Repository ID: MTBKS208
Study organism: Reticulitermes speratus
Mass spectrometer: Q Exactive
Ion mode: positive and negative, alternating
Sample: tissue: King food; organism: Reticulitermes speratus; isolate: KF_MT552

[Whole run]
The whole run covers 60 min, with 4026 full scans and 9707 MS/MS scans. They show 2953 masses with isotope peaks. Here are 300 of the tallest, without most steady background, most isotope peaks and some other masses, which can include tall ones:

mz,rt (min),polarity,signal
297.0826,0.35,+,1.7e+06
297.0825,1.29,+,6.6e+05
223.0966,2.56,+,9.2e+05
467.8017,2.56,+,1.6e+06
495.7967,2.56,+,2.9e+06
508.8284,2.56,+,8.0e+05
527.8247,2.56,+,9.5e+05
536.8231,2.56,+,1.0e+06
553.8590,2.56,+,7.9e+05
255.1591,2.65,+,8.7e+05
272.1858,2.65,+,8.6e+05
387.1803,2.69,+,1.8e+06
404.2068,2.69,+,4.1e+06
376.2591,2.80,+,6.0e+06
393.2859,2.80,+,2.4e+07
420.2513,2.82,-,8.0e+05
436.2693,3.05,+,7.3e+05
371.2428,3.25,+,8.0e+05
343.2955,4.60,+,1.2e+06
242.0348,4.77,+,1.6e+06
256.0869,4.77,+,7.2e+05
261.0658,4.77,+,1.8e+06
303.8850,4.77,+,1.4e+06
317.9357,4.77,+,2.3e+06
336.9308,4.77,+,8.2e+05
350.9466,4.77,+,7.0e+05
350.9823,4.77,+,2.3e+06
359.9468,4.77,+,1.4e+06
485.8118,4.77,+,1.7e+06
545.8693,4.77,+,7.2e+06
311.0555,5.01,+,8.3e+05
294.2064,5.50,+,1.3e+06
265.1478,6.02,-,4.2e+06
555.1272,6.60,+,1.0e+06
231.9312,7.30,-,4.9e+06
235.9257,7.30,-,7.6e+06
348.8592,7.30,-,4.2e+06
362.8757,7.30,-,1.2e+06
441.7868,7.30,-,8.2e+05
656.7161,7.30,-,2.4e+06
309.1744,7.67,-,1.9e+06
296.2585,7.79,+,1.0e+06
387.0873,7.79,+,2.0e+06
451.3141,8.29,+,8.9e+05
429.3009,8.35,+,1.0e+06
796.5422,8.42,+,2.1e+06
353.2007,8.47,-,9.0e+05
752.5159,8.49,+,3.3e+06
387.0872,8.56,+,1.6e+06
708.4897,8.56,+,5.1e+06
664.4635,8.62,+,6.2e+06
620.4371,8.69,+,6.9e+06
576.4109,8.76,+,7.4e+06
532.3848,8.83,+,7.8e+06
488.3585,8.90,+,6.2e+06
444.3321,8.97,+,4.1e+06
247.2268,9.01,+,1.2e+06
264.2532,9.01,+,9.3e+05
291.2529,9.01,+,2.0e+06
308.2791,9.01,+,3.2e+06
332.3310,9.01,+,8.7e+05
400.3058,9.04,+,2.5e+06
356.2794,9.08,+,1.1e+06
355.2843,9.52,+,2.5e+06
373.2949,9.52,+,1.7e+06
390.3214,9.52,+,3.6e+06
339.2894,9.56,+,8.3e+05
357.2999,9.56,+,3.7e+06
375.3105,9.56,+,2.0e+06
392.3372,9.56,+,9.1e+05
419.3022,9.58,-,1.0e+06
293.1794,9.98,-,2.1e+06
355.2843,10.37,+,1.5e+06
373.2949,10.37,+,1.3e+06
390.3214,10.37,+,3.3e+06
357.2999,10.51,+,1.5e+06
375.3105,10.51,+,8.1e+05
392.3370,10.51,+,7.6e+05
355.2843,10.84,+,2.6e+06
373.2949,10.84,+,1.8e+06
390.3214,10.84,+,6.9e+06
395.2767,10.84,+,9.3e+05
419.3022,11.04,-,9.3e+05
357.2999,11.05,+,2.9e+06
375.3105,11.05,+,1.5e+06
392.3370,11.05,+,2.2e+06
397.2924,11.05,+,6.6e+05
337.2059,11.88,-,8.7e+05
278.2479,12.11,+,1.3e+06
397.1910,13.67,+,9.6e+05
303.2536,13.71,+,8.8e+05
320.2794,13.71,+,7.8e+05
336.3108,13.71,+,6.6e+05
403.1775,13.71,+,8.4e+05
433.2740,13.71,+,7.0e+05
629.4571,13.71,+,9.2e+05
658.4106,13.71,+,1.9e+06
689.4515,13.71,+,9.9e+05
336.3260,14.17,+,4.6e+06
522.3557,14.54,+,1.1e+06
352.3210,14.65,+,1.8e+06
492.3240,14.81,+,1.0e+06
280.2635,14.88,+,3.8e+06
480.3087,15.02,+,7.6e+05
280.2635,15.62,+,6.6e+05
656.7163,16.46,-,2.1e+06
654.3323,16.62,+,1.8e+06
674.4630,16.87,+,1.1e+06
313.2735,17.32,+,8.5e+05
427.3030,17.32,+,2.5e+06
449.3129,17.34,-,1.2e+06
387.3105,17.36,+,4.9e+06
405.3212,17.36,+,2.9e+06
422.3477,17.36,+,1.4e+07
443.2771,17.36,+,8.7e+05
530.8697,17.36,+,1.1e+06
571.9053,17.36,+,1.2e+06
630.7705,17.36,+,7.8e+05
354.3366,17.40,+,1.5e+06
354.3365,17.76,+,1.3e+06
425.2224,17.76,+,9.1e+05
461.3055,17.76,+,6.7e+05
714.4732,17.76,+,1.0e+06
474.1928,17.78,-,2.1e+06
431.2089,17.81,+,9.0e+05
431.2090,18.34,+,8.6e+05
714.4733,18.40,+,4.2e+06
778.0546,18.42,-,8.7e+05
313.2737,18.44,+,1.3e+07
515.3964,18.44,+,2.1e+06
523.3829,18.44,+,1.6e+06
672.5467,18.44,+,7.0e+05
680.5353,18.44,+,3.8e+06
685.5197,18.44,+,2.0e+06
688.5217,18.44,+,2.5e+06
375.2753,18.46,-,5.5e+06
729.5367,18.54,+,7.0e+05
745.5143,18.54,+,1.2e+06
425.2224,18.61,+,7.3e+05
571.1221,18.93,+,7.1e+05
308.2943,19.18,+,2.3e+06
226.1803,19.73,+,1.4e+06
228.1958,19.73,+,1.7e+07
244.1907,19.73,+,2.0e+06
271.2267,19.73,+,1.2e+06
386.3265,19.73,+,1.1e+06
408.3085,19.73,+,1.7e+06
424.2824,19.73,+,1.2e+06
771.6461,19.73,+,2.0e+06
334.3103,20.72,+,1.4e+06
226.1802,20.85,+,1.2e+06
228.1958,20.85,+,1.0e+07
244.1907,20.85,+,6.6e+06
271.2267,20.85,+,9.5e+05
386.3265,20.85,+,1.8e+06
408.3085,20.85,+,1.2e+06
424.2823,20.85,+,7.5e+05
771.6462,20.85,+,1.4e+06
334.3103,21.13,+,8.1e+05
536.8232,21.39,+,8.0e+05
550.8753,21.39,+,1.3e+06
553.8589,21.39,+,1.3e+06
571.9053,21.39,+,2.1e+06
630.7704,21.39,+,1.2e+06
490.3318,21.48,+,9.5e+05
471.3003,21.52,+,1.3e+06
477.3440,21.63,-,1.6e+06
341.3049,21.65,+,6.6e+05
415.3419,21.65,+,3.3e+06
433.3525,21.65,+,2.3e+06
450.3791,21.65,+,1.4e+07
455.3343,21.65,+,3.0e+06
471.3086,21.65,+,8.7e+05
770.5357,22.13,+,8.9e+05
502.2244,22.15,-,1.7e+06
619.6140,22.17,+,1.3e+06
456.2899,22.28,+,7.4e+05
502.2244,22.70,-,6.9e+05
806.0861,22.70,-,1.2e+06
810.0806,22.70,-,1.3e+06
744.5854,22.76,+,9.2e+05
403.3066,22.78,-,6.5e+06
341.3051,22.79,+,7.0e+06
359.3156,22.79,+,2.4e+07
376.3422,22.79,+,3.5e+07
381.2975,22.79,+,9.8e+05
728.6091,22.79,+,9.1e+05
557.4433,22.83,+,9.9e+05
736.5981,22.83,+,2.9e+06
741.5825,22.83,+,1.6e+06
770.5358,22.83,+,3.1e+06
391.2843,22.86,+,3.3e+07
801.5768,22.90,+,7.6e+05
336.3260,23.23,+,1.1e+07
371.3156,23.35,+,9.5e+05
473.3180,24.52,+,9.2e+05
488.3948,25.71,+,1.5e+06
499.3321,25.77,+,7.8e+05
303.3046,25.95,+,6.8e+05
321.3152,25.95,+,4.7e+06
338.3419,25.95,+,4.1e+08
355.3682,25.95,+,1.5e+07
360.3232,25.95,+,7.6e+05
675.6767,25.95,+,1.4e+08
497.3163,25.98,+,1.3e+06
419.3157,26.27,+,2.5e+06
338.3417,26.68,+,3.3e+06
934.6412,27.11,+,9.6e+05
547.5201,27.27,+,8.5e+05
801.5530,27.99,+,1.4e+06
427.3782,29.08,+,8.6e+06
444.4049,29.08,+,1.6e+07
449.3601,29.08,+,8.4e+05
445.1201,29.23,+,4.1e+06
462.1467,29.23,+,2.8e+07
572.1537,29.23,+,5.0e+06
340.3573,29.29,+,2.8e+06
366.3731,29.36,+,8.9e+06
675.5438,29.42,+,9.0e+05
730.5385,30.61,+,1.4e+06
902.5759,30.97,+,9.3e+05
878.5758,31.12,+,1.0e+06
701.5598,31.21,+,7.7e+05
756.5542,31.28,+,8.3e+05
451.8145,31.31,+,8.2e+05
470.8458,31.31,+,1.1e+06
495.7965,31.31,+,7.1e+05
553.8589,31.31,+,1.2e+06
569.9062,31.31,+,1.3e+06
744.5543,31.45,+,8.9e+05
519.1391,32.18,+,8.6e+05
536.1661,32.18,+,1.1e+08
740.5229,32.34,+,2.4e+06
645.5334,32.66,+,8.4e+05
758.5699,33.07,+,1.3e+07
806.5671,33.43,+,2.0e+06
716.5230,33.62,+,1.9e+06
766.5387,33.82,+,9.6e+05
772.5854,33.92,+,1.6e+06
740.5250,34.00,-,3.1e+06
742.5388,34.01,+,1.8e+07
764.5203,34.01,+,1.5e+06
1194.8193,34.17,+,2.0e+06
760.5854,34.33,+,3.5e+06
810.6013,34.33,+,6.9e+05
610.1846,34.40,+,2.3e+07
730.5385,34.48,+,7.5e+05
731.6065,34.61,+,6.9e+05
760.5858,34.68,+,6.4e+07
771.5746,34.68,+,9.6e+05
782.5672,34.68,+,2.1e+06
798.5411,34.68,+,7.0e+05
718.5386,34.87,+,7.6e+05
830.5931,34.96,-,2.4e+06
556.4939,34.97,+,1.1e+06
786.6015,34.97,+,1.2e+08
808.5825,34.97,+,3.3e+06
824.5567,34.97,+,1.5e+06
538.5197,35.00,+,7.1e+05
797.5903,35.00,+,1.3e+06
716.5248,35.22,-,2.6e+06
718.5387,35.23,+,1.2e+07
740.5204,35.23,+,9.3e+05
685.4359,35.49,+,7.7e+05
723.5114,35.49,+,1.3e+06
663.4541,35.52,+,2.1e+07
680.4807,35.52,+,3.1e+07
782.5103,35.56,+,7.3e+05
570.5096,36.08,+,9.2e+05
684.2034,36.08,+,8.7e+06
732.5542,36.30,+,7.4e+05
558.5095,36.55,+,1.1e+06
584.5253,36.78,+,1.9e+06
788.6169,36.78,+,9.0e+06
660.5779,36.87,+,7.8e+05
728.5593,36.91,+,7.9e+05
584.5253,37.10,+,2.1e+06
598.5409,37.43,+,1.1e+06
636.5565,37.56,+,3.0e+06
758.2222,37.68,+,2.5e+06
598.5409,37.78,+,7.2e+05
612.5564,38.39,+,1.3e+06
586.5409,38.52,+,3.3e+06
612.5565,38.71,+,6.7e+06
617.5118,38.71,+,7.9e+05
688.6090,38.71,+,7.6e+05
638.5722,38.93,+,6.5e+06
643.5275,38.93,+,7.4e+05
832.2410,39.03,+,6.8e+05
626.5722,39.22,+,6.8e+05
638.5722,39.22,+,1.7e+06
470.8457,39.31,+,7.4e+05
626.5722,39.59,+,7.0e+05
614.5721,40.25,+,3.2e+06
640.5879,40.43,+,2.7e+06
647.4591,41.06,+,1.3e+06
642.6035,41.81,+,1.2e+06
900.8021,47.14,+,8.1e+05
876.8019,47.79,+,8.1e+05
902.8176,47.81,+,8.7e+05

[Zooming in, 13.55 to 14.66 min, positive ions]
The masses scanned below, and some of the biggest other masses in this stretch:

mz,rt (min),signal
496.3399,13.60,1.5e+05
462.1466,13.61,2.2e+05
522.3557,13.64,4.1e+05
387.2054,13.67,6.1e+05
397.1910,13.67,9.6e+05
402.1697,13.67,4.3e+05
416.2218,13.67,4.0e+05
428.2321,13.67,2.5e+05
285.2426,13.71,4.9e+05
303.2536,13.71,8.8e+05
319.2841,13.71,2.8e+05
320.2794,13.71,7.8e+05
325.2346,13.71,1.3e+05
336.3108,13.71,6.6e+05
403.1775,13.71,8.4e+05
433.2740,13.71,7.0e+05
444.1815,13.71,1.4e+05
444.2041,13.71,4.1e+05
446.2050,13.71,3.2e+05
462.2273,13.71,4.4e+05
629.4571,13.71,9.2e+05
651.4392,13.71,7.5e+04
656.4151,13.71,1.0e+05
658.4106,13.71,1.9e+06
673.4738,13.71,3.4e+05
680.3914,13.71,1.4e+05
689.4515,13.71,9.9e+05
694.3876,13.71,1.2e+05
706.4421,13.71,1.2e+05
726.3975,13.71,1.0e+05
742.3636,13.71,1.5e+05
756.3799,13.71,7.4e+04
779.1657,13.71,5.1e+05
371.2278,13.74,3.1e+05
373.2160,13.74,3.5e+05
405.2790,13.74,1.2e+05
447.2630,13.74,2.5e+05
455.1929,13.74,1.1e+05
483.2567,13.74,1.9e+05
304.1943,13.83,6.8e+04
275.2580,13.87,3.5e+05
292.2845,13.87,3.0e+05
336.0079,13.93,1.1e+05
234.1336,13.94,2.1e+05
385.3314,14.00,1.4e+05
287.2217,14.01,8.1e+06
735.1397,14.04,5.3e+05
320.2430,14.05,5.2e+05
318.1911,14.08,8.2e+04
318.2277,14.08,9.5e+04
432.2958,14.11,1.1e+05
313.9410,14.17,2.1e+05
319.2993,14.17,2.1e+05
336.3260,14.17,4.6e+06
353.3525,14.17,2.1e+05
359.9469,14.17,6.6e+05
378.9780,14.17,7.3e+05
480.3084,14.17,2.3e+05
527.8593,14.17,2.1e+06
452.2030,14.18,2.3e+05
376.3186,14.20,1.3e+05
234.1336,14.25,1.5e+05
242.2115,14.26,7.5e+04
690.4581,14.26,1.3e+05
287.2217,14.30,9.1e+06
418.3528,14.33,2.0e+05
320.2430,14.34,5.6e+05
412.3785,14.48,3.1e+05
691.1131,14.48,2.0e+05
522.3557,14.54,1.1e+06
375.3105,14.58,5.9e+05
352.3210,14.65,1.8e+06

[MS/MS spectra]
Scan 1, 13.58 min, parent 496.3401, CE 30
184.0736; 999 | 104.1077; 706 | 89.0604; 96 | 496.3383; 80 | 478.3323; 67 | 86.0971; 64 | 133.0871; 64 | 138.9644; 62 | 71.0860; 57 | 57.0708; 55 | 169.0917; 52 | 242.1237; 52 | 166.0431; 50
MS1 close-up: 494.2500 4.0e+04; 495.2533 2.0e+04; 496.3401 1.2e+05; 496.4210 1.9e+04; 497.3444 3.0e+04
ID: [M+H]+ of LPC 16:0, C24H50NO7P (rule-based lipid annotation).
Peak formulas, by exact mass: 496.3383: precursor | 184.0736: C5H15NO4P+ | 104.1077: C5H14NO+ | 86.0971: C5H12N+ | 71.0860: C5H11+ | 57.0708: C4H9+

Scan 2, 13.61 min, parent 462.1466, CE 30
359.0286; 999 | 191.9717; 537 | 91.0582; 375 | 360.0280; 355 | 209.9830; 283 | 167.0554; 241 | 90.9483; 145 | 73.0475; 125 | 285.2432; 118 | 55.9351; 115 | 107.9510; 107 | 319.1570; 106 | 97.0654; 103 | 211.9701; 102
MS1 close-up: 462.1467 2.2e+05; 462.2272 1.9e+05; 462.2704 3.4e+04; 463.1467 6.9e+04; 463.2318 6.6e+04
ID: Reads as siloxane background ion. This scan alone may not settle the call. Confidence 0.93. The spectrum may be mixed.

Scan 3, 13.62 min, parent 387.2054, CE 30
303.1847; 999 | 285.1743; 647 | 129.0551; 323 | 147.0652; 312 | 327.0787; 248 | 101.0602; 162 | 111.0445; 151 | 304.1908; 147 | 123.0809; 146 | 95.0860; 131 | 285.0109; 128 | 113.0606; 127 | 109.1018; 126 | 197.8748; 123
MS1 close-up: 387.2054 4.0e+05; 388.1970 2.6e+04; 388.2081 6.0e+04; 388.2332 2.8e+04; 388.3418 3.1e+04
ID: No confident formula. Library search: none.

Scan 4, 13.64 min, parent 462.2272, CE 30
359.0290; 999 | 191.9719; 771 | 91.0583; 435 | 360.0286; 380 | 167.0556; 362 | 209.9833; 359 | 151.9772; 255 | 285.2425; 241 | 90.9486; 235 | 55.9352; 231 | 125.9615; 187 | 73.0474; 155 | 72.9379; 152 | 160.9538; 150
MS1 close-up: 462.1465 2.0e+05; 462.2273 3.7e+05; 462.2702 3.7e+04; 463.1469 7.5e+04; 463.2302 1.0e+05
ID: No confident formula. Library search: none.

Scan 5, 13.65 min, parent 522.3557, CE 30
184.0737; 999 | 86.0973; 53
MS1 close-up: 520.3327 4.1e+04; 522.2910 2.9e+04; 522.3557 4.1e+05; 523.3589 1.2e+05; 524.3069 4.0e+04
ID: The ion is C26H53NO7P+. Confidence 1.00.
Peak formulas, by exact mass: 184.0737: C5H15NO4P+ | 86.0973: C5H12N+

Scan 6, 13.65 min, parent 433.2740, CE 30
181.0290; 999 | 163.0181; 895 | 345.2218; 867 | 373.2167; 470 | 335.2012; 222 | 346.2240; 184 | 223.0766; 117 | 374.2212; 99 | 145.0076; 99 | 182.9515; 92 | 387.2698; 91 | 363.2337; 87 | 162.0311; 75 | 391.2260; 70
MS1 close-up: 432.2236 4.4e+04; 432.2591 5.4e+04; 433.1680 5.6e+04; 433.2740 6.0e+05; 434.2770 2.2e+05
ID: The ion is best explained as C29H37O3+.
Peak formulas, by exact mass: 387.2698: C28H35O+ loss of CH2O2 | 373.2167: C26H29O2+ loss of C3H8O | 363.2337: C25H31O2+ loss of C4H6O | 345.2218: C25H29O+ loss of C4H8O2 | 335.2012: C23H27O2+ loss of C6H10O | 223.0766: C15H11O2+

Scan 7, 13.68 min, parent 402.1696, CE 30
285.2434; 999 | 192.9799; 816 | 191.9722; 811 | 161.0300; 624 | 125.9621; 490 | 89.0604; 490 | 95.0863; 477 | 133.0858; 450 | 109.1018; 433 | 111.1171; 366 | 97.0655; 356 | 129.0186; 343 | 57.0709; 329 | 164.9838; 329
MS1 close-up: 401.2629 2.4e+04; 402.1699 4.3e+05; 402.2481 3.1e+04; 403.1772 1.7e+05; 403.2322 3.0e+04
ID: No confident formula. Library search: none.

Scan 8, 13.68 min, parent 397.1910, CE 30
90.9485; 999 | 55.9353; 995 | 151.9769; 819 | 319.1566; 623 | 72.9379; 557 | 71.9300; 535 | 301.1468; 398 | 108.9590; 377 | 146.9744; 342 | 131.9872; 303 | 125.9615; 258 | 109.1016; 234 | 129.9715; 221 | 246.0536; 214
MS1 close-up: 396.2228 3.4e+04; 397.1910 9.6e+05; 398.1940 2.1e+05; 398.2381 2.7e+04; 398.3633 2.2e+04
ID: Likely iron adduct ion: FeC16H38N2O3Cl+. Confidence 0.81.

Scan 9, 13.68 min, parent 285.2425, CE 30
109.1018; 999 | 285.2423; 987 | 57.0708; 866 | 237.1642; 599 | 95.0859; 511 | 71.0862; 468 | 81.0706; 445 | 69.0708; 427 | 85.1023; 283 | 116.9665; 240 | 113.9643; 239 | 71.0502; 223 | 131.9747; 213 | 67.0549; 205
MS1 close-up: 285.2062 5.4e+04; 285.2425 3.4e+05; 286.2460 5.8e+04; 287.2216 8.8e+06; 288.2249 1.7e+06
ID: The ion is C17H33O3+. Confidence 0.96.
Peak formulas, by exact mass: 285.2423: precursor | 109.1018: C8H13+ loss of C9H20O3 | 95.0859: C7H11+ loss of C10H22O3 | 85.1023: C6H13+ | 81.0706: C6H9+ | 71.0862: C5H11+ | 71.0502: C4H7O+ | 69.0708: C5H9+ | 67.0549: C5H7+ | 57.0708: C4H9+

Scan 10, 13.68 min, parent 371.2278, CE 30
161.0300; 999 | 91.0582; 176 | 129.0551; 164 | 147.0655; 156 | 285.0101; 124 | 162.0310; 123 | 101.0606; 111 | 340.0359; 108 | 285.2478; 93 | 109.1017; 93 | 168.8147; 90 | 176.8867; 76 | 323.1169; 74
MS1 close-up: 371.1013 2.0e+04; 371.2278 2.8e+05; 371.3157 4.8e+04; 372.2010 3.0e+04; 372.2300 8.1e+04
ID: Ion formula probably C16H35O9+. This spectrum alone may not be enough to confirm it.

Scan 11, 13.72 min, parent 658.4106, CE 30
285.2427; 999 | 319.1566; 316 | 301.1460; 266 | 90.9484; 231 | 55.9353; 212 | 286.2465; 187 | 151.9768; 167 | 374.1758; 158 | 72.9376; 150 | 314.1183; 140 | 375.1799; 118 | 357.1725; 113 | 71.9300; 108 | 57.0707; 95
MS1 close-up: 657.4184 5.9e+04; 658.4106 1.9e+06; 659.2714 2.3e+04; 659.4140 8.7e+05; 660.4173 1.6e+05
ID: No confident formula. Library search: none.

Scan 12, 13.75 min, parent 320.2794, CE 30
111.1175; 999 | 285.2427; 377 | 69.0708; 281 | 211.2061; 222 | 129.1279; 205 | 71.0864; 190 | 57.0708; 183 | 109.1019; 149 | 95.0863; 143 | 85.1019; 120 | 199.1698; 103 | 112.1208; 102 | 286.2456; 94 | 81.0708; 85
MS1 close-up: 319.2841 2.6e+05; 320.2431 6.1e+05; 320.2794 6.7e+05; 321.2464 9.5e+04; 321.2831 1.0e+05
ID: Ion C17H38NO4+, likely [M+NH4]+ of C17H34O4; structure open. Confidence 0.99.
Peak formulas, by exact mass: 285.2427: C17H33O3+ loss of H2O + NH3 | 211.2061: C14H27O+ | 129.1279: C8H17O+ loss of C9H21NO3 | 111.1175: C8H15+ | 109.1019: C8H13+ | 95.0863: C7H11+ | 85.1019: C6H13+ | 81.0708: C6H9+ | 71.0864: C5H11+ | 69.0708: C5H9+ | 57.0708: C4H9+

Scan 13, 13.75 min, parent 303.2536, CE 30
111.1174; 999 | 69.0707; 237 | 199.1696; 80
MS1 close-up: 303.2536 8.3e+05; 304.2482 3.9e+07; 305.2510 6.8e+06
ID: Elutes with scan 12, and together they fit one molecule, C17H34O4, as [M+NH4]+ there and [M+H]+ here. The ion is then C17H35O4+.
Peak formulas, by exact mass: 199.1696: C12H23O2+ loss of C5H12O2 | 111.1174: C8H15+ loss of C9H20O4 | 69.0707: C5H9+

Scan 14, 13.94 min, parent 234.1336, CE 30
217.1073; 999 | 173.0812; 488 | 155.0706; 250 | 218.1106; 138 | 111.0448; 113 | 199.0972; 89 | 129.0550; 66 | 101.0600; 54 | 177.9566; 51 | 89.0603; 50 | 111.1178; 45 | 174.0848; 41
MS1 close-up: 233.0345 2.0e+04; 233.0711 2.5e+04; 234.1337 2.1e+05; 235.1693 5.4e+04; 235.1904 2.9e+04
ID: The ion is C10H20NO5+. Confidence 1.00.
Peak formulas, by exact mass: 217.1073: C10H17O5+ loss of NH3 | 199.0972: C10H15O4+ loss of H2O + NH3 | 173.0812: C8H13O4+ loss of C2H7NO | 155.0706: C8H11O3+ | 129.0550: C6H9O3+ loss of C4H11NO2 | 111.1178: C8H15+ loss of C2H5NO5 | 111.0448: C6H7O2+ | 101.0600: C5H9O2+ loss of C5H11NO3 | 89.0603: C4H9O2+ loss of C6H11NO3

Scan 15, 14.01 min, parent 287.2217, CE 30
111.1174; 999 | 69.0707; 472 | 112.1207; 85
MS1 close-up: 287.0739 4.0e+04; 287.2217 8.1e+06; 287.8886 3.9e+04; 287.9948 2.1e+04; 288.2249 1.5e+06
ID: [M+H]+ of C16H30O4: 2,2,4-Trimethyl-1,3-pentadienol diisobutyrate, CC(C)C(=O)OCC(C)(C)C(OC(=O)C(C)C)C(C)C. Confidence 0.93. Likely class: Carboxylic acids and derivatives.
Candidates for C16H30O4 [M+H]+, with the chance of each: 93% 2,2,4-Trimethyl-1,3-pentadienol diisobutyrate, CC(C)C(=O)OCC(C)(C)C(OC(=O)C(C)C)C(C)C | 7% other
Peak formulas, by exact mass: 111.1174: C8H15+ loss of C8H16O4 | 69.0707: C5H9+

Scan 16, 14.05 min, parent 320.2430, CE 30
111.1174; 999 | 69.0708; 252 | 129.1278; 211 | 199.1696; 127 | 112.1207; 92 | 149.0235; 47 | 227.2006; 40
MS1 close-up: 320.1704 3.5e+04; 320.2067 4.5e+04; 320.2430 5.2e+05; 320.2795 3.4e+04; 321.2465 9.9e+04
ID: Ion C16H34NO5+, likely [M+NH4]+ of C16H30O5; structure open. Confidence 0.95.
Peak formulas, by exact mass: 227.2006: C14H27O2+ loss of C2H7NO3 | 199.1696: C12H23O2+ loss of C4H11NO3 | 129.1278: C8H17O+ loss of C8H17NO4 | 111.1174: C8H15+ | 69.0708: C5H9+

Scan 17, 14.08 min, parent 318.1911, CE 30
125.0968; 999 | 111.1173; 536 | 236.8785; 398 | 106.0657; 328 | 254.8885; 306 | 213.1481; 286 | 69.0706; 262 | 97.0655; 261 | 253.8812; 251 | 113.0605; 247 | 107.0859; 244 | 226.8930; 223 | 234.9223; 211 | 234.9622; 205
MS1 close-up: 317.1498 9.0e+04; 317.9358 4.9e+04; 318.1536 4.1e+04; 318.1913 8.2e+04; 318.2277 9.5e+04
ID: Ion formula probably C15H28NO6+. This spectrum alone may not be enough to confirm it. Confidence 0.83. The spectrum may be mixed.
Peak formulas, by exact mass: 125.0968: C8H13O+ loss of C7H15NO5 | 113.0605: C6H9O2+ | 111.1173: C8H15+ | 107.0859: C8H11+ | 97.0655: C6H9O+ | 69.0706: C5H9+

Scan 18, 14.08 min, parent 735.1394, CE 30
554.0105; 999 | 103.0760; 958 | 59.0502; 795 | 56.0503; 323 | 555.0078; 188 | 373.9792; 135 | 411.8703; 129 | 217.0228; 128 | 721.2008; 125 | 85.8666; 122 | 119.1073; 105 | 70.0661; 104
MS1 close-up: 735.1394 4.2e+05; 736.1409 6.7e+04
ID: No confident formula. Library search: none.

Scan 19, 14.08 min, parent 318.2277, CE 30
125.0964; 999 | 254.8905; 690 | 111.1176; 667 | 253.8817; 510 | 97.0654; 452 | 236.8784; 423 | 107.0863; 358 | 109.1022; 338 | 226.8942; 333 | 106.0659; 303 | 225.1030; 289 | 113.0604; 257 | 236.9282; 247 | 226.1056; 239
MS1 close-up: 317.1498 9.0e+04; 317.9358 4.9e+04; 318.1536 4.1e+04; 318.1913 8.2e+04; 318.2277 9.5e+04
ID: The ion is C16H32NO5+. Confidence 0.97.
Peak formulas, by exact mass: 125.0964: C8H13O+ loss of C8H19NO4 | 113.0604: C6H9O2+ | 111.1176: C8H15+ | 109.1022: C8H13+ | 107.0863: C8H11+ | 97.0654: C6H9O+

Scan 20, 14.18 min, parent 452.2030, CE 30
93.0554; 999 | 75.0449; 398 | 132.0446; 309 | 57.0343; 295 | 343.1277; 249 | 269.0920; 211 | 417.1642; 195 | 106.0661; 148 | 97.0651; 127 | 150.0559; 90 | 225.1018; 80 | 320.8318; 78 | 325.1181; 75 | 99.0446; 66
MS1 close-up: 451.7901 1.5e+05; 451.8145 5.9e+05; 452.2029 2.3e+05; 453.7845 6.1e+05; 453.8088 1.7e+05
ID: Ion C21H30N3O8+, likely [M+NH4]+ of C21H26N2O8; structure open. Confidence 0.94. Likely class: Benzene and substituted derivatives.
Candidates for C21H26N2O8 [M+NH4]+, with the chance of each: 21% O=C(Nc1ccc(Cc2ccc(NC(=O)OCC(O)CO)cc2)cc1)OCC(O)CO (in silico) | 6% O=C(Nc1ccc(Cc2ccc(NC(=O)OC(CO)CO)cc2)cc1)OC(CO)CO | 73% other
Peak formulas, by exact mass: 343.1277: C15H21NO8+• | 150.0559: C8H8NO2+ | 132.0446: C8H6NO+ | 106.0661: C7H8N+ | 99.0446: C5H7O2+ | 97.0651: C6H9O+ | 93.0554: C3H9O3+ | 75.0449: C3H7O2+ | 57.0343: C3H5O+

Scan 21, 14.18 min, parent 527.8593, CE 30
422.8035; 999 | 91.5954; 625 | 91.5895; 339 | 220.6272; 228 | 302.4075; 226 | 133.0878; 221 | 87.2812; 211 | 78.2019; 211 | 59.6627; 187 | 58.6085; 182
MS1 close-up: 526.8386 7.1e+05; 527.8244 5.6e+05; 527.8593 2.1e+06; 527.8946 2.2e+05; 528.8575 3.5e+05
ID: Reads as inorganic or metal-containing ion. This scan alone may not settle the call. Confidence 0.78.

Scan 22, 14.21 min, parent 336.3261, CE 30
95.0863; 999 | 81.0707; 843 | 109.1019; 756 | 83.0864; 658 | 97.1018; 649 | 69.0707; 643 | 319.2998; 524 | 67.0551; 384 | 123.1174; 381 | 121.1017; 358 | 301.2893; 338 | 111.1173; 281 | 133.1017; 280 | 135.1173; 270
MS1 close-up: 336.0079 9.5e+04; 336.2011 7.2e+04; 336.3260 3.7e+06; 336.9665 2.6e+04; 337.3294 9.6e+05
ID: Ion C22H42NO+, likely [M+H]+ of C22H41NO; structure open. Confidence 0.93.
Peak formulas, by exact mass: 319.2998: C22H39O+ loss of NH3 | 301.2893: C22H37+ loss of H2O + NH3 | 135.1173: C10H15+ | 133.1017: C10H13+ | 123.1174: C9H15+ | 121.1017: C9H13+ | 111.1173: C8H15+ | 109.1019: C8H13+ | 97.1018: C7H13+ | 95.0863: C7H11+ | 83.0864: C6H11+ | 81.0707: C6H9+ | 69.0707: C5H9+ | 67.0551: C5H7+

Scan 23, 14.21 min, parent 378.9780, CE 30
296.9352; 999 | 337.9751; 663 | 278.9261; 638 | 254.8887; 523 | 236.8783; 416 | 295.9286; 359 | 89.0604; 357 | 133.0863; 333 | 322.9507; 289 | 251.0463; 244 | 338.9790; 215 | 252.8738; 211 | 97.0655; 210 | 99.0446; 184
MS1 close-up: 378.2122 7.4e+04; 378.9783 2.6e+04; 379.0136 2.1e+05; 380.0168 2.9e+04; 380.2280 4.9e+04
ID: Reads as inorganic or metal-containing ion. Confidence 0.80. The spectrum may be mixed.

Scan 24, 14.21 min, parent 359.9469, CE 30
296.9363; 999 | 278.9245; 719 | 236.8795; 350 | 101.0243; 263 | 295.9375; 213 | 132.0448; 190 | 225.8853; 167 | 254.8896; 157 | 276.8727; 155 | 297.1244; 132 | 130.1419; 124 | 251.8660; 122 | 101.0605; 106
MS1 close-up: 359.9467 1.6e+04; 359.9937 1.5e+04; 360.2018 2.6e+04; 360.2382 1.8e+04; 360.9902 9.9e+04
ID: Reads as inorganic or metal-containing ion. Confidence 0.80. The spectrum may be mixed.

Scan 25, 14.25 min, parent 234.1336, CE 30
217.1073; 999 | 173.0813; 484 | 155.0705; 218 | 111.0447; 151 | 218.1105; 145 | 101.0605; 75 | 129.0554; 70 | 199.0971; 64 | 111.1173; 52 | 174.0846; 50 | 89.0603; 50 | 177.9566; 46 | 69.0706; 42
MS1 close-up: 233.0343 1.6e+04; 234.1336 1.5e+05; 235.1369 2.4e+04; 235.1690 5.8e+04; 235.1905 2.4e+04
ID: The ion is C10H20NO5+. Confidence 1.00.
Peak formulas, by exact mass: 217.1073: C10H17O5+ loss of NH3 | 199.0971: C10H15O4+ loss of H2O + NH3 | 173.0813: C8H13O4+ loss of C2H7NO | 155.0705: C8H11O3+ | 129.0554: C6H9O3+ loss of C4H11NO2 | 111.1173: C8H15+ loss of C2H5NO5 | 111.0447: C6H7O2+ | 101.0605: C5H9O2+ loss of C5H11NO3 | 89.0603: C4H9O2+ loss of C6H11NO3 | 69.0706: C5H9+ loss of C5H11NO5

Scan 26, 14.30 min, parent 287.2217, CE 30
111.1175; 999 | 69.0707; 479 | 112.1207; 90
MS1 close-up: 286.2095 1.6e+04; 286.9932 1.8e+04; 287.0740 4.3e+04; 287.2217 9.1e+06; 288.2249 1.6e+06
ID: [M+H]+ of C16H30O4: 2,2,4-Trimethyl-1,3-pentadienol diisobutyrate, CC(C)C(=O)OCC(C)(C)C(OC(=O)C(C)C)C(C)C. Confidence 0.93. Likely class: Carboxylic acids and derivatives.
Candidates for C16H30O4 [M+H]+, with the chance of each: 93% 2,2,4-Trimethyl-1,3-pentadienol diisobutyrate, CC(C)C(=O)OCC(C)(C)C(OC(=O)C(C)C)C(C)C | 7% other
Peak formulas, by exact mass: 111.1175: C8H15+ loss of C8H16O4 | 69.0707: C5H9+

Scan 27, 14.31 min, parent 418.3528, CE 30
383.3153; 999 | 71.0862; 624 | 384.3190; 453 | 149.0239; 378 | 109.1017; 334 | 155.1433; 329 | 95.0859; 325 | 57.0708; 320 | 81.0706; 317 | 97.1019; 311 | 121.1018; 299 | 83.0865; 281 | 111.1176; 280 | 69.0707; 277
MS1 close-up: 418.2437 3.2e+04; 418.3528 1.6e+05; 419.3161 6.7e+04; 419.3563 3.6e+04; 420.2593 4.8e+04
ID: The ion is C23H48NO5+. Confidence 0.98.
Peak formulas, by exact mass: 155.1433: C10H19O+ | 121.1018: C9H13+ | 111.1176: C8H15+ | 109.1017: C8H13+ | 97.1019: C7H13+ | 95.0859: C7H11+ | 83.0865: C6H11+ | 81.0706: C6H9+ | 71.0862: C5H11+ | 69.0707: C5H9+ | 57.0708: C4H9+

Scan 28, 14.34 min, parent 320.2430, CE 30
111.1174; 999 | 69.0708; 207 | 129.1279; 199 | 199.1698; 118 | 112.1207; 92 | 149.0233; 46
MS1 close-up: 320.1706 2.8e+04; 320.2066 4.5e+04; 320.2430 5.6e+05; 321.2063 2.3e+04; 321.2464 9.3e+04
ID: Ion C16H34NO5+, likely [M+NH4]+ of C16H30O5; structure open. Confidence 0.96.
Peak formulas, by exact mass: 199.1698: C12H23O2+ loss of C4H11NO3 | 129.1279: C8H17O+ loss of C8H17NO4 | 111.1174: C8H15+ | 69.0708: C5H9+

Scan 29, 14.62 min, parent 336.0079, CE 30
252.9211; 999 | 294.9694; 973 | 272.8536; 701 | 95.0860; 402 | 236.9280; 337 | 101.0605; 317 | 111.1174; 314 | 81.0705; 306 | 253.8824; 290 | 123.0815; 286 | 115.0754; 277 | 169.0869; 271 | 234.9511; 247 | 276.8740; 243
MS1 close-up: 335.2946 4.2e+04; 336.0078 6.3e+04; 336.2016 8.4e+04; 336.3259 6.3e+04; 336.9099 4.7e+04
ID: Reads as metal adduct ion. Confidence 0.54. The spectrum may be mixed.

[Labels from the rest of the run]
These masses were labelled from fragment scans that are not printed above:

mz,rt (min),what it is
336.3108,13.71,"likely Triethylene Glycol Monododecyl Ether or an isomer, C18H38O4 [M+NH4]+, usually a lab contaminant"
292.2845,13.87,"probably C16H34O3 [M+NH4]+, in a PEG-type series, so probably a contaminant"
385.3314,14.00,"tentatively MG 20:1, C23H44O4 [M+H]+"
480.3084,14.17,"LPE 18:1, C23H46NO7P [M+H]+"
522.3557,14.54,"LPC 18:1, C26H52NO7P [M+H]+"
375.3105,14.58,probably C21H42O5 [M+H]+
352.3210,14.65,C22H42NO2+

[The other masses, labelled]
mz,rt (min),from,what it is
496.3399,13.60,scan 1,"LPC 16:0, C24H50NO7P [M+H]+"
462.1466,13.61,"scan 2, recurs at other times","probably a siloxane background ion (perhaps background, or a peak's tail)"
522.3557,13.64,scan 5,C26H53NO7P+
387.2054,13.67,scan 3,unassigned
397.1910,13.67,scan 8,probably an iron adduct ion
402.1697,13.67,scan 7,unassigned
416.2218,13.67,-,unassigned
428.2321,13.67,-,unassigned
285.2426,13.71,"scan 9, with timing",probably [M+H-H2O]+ of the molecule that gives 320.2794 (C17H34O4)
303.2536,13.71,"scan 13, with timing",probably [M+H]+ of the molecule that gives 320.2794 (C17H34O4)
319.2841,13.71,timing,"probably [M+H]+ of the molecule that gives 336.3108 (likely Triethylene Glycol Monododecyl Ether or an isomer), usually a lab contaminant"
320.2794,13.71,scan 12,probably C17H34O4 [M+NH4]+
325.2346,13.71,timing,probably [M+Na]+ of the molecule that gives 320.2794 (C17H34O4)
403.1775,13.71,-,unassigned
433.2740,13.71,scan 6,C29H37O3+
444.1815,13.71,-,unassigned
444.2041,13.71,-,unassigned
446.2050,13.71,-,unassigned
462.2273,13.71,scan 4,unassigned
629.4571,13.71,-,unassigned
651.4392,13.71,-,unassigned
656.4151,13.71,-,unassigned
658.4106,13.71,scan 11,unassigned
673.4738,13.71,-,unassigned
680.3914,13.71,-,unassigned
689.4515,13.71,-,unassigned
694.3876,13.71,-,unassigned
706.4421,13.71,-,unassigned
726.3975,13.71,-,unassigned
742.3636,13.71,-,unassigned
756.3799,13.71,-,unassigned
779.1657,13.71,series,"probably a PEG-type polymer or detergent, in a series 44.026 Da apart in neutral mass"
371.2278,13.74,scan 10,tentatively C16H35O9+
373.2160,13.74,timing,probably an in-source fragment of the molecule that gives 433.2740 (C29H37O3+)
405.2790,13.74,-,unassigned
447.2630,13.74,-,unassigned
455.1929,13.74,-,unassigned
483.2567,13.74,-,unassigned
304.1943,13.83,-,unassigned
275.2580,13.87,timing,"probably [M+H]+ of the molecule that gives 292.2845 (C16H34O3), in a PEG-type series, so probably a contaminant"
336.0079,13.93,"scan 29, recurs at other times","probably a metal adduct ion (perhaps background, or a peak's tail)"
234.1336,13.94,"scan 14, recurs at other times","C10H20NO5+ (perhaps background, or a peak's tail)"
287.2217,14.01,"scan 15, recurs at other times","2,2,4-Trimethyl-1,3-pentadienol diisobutyrate, C16H30O4 [M+H]+, usually a lab contaminant (perhaps background, or a peak's tail)"
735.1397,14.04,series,"probably a PEG-type polymer or detergent, in a series 44.026 Da apart in neutral mass"
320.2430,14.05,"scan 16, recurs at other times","probably C16H30O5 [M+NH4]+ (perhaps background, or a peak's tail)"
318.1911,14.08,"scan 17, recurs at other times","tentatively C15H28NO6+ (the spectrum may be mixed) (perhaps background, or a peak's tail)"
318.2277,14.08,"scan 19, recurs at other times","C16H32NO5+ (perhaps background, or a peak's tail)"
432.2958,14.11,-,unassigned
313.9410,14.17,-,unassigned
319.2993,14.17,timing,probably [M+H-NH3]+ of the molecule that gives 336.3260 (C22H41NO)
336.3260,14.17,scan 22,probably C22H41NO [M+H]+
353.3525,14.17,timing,probably [M+NH4]+ of the molecule that gives 336.3260 (C22H41NO)
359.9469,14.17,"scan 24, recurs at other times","probably an inorganic or metal-containing ion (perhaps background, or a peak's tail)"
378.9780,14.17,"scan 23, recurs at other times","probably an inorganic or metal-containing ion (perhaps background, or a peak's tail)"
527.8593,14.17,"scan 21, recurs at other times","probably an inorganic or metal-containing ion (perhaps background, or a peak's tail)"
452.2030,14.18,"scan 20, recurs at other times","probably C21H26N2O8 [M+NH4]+ (perhaps background, or a peak's tail)"
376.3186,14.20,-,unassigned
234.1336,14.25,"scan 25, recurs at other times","C10H20NO5+ (perhaps background, or a peak's tail)"
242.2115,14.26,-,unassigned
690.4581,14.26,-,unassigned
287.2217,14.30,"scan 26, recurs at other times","2,2,4-Trimethyl-1,3-pentadienol diisobutyrate, C16H30O4 [M+H]+, usually a lab contaminant (perhaps background, or a peak's tail)"
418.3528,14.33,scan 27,C23H48NO5+
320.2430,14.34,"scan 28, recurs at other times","probably C16H30O5 [M+NH4]+ (perhaps background, or a peak's tail)"
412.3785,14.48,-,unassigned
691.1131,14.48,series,"probably a PEG-type polymer or detergent, in a series 44.026 Da apart in neutral mass"

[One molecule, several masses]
- At 13.71 min, 2 masses probably come from one molecule, likely Triethylene Glycol Monododecyl Ether or an isomer (C18H38O4), usually a lab contaminant: 336.3108 [M+NH4]+ and 319.2841 [M+H]+.
- At 13.71 min, 4 masses probably come from one molecule, C17H34O4: 320.2794 [M+NH4]+, 303.2536 [M+H]+, 325.2346 [M+Na]+ and 285.2426 [M+H-H2O]+.
- At 13.87 min, 2 masses probably come from one molecule, C16H34O3, in a PEG-type series, so probably a contaminant: 292.2845 [M+NH4]+ and 275.2580 [M+H]+.
- At 14.17 min, 3 masses probably come from one molecule, C22H41NO: 336.3260 [M+H]+, 353.3525 [M+NH4]+ and 319.2993 [M+H-NH3]+.